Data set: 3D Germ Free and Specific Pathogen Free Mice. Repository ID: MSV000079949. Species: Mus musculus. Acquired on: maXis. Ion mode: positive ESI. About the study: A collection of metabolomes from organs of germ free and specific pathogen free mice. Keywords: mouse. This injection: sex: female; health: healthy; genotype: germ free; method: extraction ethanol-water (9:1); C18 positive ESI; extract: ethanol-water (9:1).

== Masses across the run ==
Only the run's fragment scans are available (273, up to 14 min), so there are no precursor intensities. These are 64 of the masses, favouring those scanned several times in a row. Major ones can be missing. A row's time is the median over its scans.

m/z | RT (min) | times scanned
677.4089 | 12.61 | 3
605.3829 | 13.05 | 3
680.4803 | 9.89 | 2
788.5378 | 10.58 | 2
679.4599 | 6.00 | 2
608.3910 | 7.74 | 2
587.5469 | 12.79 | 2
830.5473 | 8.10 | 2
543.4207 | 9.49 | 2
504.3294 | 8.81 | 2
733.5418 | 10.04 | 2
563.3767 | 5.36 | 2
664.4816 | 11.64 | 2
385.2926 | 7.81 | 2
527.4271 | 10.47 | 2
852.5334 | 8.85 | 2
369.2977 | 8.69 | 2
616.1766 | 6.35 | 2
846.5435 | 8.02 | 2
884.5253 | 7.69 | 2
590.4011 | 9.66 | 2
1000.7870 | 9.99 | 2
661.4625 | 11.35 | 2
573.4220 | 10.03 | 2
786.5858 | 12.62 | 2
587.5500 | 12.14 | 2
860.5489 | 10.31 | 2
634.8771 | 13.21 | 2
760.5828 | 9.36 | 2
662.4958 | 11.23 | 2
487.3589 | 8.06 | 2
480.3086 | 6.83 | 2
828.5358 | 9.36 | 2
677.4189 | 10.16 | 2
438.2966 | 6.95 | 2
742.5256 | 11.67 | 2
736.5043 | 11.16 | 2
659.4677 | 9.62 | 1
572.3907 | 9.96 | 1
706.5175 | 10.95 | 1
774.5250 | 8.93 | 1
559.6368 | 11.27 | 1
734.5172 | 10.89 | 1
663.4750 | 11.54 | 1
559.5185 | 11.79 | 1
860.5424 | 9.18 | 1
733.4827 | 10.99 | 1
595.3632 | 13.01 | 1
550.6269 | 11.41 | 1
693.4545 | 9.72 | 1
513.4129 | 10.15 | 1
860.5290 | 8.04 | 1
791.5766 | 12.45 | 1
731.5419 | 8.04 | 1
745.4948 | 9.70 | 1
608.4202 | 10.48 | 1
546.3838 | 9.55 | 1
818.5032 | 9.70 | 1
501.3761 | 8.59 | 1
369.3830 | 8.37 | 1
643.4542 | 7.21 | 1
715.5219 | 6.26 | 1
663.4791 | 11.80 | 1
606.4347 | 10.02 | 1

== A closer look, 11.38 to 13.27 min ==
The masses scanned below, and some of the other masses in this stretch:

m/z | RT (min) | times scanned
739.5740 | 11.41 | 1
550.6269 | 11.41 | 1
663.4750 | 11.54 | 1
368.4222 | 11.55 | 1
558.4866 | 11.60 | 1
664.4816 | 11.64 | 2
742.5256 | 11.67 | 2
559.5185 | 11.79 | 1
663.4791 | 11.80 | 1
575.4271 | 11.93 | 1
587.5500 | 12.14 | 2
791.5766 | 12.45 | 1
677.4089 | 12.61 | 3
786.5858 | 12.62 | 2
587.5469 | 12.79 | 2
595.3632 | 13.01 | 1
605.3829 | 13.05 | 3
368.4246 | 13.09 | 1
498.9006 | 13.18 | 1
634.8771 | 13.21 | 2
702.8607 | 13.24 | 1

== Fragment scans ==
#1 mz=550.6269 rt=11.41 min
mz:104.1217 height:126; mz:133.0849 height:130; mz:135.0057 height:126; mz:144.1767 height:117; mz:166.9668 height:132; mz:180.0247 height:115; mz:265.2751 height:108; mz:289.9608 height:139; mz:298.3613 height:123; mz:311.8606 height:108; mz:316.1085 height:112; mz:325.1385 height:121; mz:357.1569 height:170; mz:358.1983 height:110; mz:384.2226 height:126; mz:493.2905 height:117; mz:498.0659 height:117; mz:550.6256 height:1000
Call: Ion formula probably C38H80N+. Some main peaks are unassigned, so the spectrum may be mixed.

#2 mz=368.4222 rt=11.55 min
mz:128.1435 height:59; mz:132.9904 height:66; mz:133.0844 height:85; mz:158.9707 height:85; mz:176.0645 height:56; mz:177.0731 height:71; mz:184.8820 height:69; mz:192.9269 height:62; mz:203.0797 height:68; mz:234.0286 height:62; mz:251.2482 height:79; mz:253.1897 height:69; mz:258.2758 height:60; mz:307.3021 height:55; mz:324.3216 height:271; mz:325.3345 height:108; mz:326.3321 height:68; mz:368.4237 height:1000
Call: Ion formula probably C25H54N+. This scan alone may not settle the call.

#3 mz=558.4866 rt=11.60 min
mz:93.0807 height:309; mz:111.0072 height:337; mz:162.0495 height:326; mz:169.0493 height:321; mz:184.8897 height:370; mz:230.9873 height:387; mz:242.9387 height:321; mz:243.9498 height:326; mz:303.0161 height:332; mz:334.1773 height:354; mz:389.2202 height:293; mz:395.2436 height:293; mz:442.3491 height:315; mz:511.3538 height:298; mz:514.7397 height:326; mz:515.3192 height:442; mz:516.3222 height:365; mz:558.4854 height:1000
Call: Ion formula probably C34H65NNaO3+. Another ion of the same compound would help confirm this. Some main peaks are unassigned, so the spectrum may be mixed.

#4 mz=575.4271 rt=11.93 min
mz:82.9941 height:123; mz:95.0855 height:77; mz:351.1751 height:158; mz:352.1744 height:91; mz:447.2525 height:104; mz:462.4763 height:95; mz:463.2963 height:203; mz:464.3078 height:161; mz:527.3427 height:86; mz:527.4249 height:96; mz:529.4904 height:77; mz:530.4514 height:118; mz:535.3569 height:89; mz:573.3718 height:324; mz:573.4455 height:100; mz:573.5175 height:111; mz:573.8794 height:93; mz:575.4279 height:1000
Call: Neutral losses: CH4S to 527.4249. Fragments with one fitting formula: 95.0855 C7H11+.

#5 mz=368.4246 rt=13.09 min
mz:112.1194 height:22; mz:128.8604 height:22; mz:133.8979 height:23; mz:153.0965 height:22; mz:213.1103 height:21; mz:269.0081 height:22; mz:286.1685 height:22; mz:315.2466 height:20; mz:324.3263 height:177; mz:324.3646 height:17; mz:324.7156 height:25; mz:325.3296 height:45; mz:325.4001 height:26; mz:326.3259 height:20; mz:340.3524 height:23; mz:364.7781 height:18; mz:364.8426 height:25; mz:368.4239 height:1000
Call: Ion formula probably C25H54N+.

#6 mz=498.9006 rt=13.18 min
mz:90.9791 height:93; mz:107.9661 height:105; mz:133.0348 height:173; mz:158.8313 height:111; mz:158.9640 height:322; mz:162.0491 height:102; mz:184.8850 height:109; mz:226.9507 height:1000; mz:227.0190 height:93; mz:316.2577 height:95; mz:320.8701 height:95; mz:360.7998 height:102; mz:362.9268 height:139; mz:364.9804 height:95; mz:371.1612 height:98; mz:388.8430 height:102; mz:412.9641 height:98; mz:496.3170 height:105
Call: Likely salt cluster ion.

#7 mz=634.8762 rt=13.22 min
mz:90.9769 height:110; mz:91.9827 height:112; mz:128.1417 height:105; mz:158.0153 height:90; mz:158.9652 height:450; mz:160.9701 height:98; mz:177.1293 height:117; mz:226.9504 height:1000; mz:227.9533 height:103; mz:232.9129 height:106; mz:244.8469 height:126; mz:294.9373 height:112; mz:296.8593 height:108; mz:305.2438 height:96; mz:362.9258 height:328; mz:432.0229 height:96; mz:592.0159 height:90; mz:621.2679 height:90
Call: Likely salt cluster ion. This scan alone may not settle the call.

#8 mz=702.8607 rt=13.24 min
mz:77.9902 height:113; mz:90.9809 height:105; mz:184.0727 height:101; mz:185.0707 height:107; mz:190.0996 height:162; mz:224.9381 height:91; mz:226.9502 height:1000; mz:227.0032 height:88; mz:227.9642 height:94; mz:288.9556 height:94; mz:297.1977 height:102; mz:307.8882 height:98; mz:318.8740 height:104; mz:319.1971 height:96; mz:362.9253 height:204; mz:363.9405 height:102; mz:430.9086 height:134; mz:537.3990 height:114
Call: Likely salt cluster ion. This scan alone may not settle the call.

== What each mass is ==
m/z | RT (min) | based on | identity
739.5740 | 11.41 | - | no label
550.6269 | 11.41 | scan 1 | tentatively C38H80N+ (the spectrum may be mixed)
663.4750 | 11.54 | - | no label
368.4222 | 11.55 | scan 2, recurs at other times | tentatively C25H54N+ (perhaps background, or a peak's tail)
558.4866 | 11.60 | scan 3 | tentatively C34H65NNaO3+ (the spectrum may be mixed)
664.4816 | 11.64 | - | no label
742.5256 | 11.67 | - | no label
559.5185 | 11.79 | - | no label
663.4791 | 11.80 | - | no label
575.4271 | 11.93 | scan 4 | no label
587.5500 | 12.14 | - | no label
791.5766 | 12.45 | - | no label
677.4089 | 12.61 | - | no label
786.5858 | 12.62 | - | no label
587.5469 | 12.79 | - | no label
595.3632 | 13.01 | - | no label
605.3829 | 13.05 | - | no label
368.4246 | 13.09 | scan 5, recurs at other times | tentatively C25H54N+ (perhaps background, or a peak's tail)
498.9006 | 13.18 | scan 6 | probably a salt cluster ion
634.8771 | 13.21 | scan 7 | probably a salt cluster ion
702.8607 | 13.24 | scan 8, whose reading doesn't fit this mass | no label